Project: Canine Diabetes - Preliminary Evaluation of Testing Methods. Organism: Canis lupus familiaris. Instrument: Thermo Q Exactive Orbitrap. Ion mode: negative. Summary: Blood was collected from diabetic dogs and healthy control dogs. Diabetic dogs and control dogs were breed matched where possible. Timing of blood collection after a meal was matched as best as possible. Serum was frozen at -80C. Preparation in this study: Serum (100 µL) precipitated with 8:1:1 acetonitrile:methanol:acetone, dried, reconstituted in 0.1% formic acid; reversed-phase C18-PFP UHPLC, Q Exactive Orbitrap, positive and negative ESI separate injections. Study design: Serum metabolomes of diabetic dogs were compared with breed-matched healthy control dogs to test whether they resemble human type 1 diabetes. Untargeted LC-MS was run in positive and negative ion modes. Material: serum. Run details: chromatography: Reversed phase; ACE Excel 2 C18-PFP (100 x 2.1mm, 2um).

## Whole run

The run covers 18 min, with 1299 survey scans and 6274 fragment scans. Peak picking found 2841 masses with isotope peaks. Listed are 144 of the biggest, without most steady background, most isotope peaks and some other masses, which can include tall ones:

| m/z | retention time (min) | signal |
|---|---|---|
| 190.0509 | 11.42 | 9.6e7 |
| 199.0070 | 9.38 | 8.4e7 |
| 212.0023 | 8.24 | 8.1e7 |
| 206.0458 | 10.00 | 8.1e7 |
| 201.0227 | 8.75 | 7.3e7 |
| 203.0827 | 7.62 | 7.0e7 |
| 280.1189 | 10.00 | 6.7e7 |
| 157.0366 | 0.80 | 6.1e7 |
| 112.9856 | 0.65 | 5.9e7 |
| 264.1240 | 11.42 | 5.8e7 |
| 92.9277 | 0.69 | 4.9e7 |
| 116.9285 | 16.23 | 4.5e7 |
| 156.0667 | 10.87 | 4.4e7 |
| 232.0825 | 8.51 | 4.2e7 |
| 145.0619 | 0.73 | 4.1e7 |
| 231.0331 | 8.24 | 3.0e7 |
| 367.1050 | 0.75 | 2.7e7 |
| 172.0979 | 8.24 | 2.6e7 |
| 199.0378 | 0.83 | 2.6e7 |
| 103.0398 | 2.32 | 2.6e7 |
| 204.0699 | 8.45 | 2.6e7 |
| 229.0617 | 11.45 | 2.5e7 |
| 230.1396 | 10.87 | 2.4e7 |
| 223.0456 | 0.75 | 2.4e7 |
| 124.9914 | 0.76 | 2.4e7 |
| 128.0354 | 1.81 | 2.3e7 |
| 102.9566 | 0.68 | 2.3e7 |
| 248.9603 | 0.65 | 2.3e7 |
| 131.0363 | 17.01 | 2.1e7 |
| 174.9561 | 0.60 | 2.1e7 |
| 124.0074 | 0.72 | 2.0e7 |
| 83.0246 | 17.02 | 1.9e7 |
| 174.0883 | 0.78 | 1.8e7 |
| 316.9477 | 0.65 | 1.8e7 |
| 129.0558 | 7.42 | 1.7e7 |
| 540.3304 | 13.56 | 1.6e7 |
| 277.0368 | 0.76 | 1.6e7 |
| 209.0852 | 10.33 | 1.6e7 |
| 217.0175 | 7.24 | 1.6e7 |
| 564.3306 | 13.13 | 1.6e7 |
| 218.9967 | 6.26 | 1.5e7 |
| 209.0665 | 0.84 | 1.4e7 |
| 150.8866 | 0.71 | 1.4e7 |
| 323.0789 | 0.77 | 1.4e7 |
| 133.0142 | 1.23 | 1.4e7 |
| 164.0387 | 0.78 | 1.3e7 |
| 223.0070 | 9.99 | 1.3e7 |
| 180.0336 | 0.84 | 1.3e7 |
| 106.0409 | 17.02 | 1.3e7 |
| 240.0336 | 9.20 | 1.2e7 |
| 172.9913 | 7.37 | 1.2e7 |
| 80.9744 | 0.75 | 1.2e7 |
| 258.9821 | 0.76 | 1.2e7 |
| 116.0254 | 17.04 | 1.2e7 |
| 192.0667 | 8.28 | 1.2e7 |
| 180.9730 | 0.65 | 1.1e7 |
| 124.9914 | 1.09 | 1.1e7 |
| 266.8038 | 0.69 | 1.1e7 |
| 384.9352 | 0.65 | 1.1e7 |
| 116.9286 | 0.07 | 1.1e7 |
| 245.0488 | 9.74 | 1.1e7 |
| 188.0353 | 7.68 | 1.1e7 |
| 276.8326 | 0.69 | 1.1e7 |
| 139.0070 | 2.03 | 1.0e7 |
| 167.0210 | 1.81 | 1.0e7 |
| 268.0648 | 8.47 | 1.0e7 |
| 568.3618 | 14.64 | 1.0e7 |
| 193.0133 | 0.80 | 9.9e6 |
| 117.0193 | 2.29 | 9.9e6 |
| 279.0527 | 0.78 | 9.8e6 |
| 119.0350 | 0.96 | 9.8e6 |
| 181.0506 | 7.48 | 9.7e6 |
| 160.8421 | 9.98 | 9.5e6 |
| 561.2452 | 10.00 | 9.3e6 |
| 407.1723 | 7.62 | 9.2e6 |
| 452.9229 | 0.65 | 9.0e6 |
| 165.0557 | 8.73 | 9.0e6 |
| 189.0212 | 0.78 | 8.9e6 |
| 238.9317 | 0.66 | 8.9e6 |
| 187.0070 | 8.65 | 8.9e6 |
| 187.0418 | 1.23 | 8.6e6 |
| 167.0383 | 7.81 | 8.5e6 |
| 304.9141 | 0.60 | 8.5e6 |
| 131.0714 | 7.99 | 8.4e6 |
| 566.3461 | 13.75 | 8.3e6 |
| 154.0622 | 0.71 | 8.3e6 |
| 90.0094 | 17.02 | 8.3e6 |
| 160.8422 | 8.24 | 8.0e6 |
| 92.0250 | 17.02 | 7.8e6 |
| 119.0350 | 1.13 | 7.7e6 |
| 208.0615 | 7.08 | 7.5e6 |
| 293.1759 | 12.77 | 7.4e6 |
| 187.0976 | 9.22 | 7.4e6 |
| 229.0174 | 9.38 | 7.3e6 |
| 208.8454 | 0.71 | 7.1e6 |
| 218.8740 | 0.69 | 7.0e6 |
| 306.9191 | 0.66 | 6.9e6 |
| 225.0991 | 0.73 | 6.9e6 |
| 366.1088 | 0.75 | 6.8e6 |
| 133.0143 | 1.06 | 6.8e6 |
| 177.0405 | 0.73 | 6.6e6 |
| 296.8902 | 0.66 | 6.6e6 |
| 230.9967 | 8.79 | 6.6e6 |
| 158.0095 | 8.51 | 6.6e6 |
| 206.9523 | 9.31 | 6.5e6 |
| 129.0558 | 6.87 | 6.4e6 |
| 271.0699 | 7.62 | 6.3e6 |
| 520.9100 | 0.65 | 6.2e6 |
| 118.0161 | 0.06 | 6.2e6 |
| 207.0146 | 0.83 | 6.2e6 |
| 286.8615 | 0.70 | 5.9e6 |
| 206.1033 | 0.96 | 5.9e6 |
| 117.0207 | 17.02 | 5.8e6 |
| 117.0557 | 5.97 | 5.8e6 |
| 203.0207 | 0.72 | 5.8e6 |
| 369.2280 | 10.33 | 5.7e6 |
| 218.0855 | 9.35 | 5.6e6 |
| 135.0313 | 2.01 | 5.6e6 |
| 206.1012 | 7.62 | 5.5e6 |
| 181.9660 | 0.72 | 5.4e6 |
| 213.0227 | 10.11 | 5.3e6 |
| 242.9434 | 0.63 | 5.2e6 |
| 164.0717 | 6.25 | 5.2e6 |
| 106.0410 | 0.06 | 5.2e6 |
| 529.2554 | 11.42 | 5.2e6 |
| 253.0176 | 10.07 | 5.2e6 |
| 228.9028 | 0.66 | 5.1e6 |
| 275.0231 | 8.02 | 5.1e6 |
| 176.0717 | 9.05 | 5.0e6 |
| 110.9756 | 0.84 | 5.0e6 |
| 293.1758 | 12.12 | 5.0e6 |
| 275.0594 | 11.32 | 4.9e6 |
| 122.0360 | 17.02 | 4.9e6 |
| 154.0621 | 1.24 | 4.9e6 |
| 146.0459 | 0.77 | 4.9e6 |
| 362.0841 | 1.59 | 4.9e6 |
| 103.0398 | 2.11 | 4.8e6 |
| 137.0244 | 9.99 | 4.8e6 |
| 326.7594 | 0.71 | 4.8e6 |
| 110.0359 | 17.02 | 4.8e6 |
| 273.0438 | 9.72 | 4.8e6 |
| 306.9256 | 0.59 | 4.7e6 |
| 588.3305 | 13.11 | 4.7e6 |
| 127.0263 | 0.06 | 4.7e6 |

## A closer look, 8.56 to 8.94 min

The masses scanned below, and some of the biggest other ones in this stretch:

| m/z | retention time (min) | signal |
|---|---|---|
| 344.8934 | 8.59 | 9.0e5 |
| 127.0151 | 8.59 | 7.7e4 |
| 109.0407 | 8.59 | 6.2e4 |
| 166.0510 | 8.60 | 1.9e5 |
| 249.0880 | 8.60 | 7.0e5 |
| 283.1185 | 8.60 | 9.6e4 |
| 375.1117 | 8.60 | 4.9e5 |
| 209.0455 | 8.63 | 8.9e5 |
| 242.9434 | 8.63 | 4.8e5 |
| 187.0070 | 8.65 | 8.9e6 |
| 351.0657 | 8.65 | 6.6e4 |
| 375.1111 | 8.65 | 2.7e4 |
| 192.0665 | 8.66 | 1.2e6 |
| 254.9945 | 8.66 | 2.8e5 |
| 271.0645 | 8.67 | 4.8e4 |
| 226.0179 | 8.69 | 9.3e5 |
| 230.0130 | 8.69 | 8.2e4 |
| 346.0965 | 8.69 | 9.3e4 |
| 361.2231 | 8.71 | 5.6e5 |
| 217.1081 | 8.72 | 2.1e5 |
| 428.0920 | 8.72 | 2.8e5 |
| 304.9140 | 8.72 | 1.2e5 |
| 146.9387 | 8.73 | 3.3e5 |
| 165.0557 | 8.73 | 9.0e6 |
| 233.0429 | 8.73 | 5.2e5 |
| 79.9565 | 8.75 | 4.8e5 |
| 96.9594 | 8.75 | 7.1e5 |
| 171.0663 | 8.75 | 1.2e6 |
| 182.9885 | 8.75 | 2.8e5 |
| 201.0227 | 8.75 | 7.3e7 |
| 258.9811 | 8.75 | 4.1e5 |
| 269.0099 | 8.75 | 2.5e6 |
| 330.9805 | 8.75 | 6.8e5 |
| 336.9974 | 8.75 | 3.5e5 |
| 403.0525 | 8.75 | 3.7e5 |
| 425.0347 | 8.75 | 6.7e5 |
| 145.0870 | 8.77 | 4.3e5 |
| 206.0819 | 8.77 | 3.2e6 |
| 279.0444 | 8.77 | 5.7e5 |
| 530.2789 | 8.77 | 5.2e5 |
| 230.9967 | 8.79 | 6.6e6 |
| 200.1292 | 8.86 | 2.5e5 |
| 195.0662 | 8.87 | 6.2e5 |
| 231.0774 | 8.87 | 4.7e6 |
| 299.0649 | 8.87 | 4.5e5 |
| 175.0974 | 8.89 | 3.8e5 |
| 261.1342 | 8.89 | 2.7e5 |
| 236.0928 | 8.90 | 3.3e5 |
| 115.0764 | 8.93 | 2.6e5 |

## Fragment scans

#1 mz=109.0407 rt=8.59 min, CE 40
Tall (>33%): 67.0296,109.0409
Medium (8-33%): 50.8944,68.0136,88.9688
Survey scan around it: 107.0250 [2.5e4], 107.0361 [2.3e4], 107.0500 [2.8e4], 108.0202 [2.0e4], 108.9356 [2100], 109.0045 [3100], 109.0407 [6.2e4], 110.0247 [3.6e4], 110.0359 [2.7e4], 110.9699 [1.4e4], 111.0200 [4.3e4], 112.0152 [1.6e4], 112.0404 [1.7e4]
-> Ion C5H5N2O-, likely [M-H]- of C5H6N2O; structure open.
Fragment ions:
  67.0296 C3H3N2-
  68.0136 C3H2NO-
  109.0409 precursor
Candidates for C5H6N2O [M-H]-, with the chance of each:
  1-Acetylimidazole, CC(=O)n1ccnc1 36%
  1-imidazol-1-ylethenol, C=C(O)n1ccnc1 4%
  1-(1H-imidazol-2-yl)ethenol, C=C(O)c1ncc[nH]1 4%
  not listed 56%

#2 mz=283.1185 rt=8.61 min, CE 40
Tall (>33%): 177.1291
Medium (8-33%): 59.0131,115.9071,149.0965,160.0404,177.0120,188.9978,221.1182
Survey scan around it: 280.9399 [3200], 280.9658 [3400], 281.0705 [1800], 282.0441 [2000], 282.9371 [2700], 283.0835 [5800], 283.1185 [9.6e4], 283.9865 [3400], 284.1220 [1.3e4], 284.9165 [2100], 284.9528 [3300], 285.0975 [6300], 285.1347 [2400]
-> Ion C14H19O6-, likely [M-H]- of C14H20O6; structure open.
Fragment ions:
  59.0131 C2H3O2-
  149.0965 C10H13O-
  177.1291 C12H17O-
  221.1182 C13H17O3-

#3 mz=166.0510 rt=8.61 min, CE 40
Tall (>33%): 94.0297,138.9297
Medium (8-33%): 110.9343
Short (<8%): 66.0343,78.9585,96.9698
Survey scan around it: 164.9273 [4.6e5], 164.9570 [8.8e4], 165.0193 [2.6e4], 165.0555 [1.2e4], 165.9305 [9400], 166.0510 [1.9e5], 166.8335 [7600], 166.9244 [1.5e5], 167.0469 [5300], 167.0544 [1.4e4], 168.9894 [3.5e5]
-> Ion C8H8NO3-, likely [M-H]- of C8H9NO3; structure open.
Fragment ions:
  66.0343 C4H4N-
  94.0297 C5H4NO-

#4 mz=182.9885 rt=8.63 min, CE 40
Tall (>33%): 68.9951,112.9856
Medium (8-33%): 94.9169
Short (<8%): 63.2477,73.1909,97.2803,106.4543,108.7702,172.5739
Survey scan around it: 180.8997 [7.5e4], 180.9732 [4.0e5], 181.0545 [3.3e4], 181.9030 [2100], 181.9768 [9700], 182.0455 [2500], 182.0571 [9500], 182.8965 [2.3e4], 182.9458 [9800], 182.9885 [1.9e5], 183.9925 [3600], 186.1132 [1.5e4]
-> Composition C3HF6O2-; not identified further. Class: Organooxygen compounds.
Fragment ions:
  68.9951 CF3-
  112.9856 C2F3O2-

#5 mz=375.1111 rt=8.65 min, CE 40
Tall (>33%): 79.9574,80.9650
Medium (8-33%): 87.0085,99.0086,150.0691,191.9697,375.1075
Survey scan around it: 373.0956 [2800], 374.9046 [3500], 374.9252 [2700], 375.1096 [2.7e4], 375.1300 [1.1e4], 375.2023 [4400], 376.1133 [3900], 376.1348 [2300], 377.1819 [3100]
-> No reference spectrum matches. Candidate ion formulas, none certain: C16H23O8S-, score 0.14.

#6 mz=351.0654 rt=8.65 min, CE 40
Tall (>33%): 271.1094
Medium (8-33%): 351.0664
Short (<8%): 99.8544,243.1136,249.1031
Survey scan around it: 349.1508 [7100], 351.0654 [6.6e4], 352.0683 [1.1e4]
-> Best ion formula, uncertain: C15H15N2O6S-.
Fragment ions:
  243.1136 C14H15N2O2-
  271.1094 C15H15N2O3-
  351.0664 precursor

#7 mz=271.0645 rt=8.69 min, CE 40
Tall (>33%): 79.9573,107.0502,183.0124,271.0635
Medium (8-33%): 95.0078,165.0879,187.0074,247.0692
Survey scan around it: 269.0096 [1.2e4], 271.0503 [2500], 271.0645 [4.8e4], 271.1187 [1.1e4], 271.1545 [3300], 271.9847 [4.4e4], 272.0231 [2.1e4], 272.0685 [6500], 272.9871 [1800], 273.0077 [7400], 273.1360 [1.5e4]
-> Best ion formula, uncertain: C12H15O5S-.
Fragment ions:
  107.0502 C7H7O-
  183.0124 C8H7O3S-
  187.0074 C7H7O4S-
  271.0635 precursor

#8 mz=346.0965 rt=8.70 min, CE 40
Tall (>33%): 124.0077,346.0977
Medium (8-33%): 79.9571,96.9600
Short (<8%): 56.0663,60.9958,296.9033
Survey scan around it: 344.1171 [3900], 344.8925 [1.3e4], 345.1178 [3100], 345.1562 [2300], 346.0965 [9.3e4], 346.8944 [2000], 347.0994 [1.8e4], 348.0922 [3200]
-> Ion C14H20NO7S-; neutral C14H21NO7S, RDBE 5; structure open.
Fragment ions:
  96.9600 HO4S-
  124.0077 C2H6NO3S-
  346.0977 precursor

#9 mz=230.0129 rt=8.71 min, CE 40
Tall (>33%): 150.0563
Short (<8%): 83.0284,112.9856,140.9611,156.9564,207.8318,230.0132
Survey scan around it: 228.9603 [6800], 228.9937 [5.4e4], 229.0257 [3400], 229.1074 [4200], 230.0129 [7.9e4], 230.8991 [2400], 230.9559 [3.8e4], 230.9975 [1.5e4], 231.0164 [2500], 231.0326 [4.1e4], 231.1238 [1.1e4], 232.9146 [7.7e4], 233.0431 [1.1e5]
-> [M-H]- of C8H9NO5S; best candidate, uncertain: Paracetamol sulfate, CC(=O)Nc1ccc(OS(=O)(=O)O)cc1.
Fragment ions:
  150.0563 C8H8NO2-
  230.0132 precursor
Candidates for C8H9NO5S [M-H]-, with the chance of each:
  Paracetamol sulfate, CC(=O)Nc1ccc(OS(=O)(=O)O)cc1 52%
  Benzeneacetamide-4-O-sulphate, NC(=O)Cc1ccc(OS(=O)(=O)O)cc1 4%
  not listed 44%

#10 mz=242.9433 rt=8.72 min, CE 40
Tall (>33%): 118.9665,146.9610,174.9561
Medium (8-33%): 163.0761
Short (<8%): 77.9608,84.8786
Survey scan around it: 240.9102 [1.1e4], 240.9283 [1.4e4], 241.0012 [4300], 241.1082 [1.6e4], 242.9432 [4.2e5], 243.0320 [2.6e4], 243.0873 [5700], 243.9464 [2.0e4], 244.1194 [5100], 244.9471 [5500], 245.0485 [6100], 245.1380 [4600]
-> Likely inorganic or metal-containing ion. This scan alone may not settle the call.

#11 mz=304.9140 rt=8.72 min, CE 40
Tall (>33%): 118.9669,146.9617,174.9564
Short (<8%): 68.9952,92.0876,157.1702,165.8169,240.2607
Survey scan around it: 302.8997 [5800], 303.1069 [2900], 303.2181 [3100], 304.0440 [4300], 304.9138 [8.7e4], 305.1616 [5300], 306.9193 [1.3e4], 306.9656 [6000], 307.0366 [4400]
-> Likely inorganic or metal-containing ion.

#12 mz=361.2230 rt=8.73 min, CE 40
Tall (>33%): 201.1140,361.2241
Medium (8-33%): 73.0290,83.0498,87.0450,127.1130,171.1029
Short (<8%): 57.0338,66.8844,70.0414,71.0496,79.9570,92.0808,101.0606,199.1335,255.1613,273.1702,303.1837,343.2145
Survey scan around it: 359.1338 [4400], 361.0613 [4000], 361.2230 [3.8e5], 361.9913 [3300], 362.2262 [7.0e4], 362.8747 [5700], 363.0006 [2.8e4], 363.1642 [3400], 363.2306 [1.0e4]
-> Ion C18H33O7-, likely [M-H]- of C18H34O7; structure open. Class: Fatty Acyls.
Fragment ions:
  57.0338 C3H5O-
  71.0496 C4H7O-
  73.0290 C3H5O2-
  83.0498 C5H7O-
  87.0450 C4H7O2-
  101.0606 C5H9O2-
  127.1130 C8H15O-
  171.1029 C9H15O3-
  199.1335 C11H19O3-
  201.1140 C10H17O4-
  273.1702 C14H25O5-
  361.2241 precursor

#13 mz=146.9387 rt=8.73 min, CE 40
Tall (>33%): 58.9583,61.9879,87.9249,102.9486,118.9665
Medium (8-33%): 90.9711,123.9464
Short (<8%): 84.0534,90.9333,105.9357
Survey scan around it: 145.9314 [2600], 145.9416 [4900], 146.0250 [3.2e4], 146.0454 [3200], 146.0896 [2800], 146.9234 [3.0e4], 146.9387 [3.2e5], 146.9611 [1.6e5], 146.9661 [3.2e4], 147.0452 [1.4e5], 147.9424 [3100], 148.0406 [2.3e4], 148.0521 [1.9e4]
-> Likely inorganic or metal-containing ion. The spectrum may be mixed.

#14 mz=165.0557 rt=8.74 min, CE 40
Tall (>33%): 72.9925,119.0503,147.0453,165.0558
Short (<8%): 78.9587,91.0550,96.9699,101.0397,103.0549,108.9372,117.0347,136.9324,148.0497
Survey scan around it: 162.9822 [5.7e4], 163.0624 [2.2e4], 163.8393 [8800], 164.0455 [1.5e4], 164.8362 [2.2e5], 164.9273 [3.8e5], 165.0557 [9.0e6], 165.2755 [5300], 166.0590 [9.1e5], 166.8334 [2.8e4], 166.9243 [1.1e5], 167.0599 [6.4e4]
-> Level 2: 3-phenyllactic acid | C9H10O3 | [M-H]- | O=C(O)C(O)Cc1ccccc1. Belongs to Phenylpropanoids and polyketides / Phenylpropanoic acids.
Fragment ions:
  72.9925 C2HO3-
  91.0550 C7H7- from *Cc1ccccc1
  101.0397 C8H5-
  103.0549 C8H7-
  117.0347 C8H5O-
  119.0503 C8H7O-
  147.0453 C9H7O2-
  165.0558 precursor

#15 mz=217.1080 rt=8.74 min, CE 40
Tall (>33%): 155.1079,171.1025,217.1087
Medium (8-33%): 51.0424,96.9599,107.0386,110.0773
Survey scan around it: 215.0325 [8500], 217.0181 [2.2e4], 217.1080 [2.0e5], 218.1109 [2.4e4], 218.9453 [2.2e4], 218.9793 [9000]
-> Composition C10H17O5-; not identified further.
Fragment ions:
  155.1079 C9H15O2-
  171.1025 C9H15O3-
  217.1087 precursor

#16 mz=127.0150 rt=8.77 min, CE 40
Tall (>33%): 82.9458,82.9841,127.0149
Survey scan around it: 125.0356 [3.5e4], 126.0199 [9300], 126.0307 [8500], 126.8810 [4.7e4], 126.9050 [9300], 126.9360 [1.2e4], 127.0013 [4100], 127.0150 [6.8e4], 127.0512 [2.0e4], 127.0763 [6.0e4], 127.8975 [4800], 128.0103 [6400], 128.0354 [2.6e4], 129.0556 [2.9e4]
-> Likely inorganic or metal-containing ion. This scan alone may not settle the call. The spectrum may be mixed.

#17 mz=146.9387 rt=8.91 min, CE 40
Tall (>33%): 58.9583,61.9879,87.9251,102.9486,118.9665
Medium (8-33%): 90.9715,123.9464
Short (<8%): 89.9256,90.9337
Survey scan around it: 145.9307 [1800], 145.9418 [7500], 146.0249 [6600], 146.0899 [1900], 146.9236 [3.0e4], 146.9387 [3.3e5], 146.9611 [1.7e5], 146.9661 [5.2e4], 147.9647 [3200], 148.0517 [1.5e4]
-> Likely inorganic or metal-containing ion.

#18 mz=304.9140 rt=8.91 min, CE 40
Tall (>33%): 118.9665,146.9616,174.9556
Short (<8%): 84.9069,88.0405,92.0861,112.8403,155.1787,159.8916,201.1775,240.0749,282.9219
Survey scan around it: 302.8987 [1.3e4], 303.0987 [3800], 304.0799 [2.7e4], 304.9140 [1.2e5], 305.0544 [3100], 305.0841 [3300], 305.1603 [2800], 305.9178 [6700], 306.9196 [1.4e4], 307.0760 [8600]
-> Likely inorganic or metal-containing ion.

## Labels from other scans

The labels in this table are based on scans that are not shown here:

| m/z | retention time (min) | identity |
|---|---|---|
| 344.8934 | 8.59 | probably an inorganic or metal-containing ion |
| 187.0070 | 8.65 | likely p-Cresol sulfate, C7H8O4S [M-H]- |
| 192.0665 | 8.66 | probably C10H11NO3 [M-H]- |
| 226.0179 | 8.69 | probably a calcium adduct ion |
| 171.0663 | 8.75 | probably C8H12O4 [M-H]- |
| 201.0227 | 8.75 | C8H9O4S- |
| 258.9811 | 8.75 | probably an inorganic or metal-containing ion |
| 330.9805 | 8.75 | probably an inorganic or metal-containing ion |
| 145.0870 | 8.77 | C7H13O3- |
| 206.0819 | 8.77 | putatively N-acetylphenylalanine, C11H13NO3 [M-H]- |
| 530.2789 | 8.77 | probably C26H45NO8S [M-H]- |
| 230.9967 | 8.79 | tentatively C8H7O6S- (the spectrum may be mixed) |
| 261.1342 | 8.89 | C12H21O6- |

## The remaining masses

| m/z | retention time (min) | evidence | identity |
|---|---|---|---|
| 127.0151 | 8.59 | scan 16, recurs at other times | probably an inorganic or metal-containing ion (perhaps background, or a peak's tail) |
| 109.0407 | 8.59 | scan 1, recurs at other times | probably C5H6N2O [M-H]- (perhaps background, or a peak's tail) |
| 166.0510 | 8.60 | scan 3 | probably C8H9NO3 [M-H]- |
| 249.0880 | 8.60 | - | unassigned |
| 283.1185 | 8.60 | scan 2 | probably C14H20O6 [M-H]- |
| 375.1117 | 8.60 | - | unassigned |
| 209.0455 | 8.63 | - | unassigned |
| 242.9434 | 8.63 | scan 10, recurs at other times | probably an inorganic or metal-containing ion (perhaps background, or a peak's tail) |
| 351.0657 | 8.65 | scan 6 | tentatively C15H15N2O6S- |
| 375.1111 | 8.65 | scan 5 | unassigned |
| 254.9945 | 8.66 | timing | probably [M-H+HCOONa]- of the molecule that gives 187.0070 (likely p-Cresol sulfate) |
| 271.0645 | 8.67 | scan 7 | tentatively C12H15O5S- |
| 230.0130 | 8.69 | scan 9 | tentatively Paracetamol sulfate, C8H9NO5S [M-H]- |
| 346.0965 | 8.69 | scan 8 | C14H20NO7S- |
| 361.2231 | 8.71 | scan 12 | probably C18H34O7 [M-H]- |
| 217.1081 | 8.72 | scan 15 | C10H17O5- |
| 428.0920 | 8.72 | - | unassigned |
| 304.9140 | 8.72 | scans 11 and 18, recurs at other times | probably an inorganic or metal-containing ion (perhaps background, or a peak's tail) |
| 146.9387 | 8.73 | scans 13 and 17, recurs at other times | probably an inorganic or metal-containing ion (perhaps background, or a peak's tail) |
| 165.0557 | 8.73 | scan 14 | putatively 3-phenyllactic acid, C9H10O3 [M-H]- |
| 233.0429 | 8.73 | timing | probably [M-H+HCOONa]- of the molecule that gives 165.0557 (putatively 3-phenyllactic acid) |
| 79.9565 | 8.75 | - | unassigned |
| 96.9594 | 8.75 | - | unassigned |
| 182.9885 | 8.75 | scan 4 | C3HF6O2- |
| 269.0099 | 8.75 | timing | probably [M-H+HCOONa]- of the molecule that gives 201.0227 (C8H10O4S) |
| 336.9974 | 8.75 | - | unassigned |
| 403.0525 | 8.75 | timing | probably [2M-H]- of the molecule that gives 201.0227 (C8H10O4S) |
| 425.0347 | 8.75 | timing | probably [2M+Na-2H]- of the molecule that gives 201.0227 (C8H10O4S) |
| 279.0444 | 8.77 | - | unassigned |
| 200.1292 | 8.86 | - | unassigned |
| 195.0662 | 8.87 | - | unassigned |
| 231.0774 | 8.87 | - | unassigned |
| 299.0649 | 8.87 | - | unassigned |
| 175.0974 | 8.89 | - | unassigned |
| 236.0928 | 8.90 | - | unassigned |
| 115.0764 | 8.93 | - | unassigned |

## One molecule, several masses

- At 8.65 min, 2 masses probably come from one molecule, likely p-Cresol sulfate (C7H8O4S): 187.0070 [M-H]- and 254.9945 [M-H+HCOONa]-.
- At 8.73 min, 2 masses probably come from one molecule, putatively 3-phenyllactic acid (C9H10O3): 165.0557 [M-H]- and 233.0429 [M-H+HCOONa]-.
- At 8.75 min, 4 masses probably come from one molecule, C8H10O4S: 201.0227 [M-H]-, 269.0099 [M-H+HCOONa]-, 403.0525 [2M-H]- and 425.0347 [2M+Na-2H]-.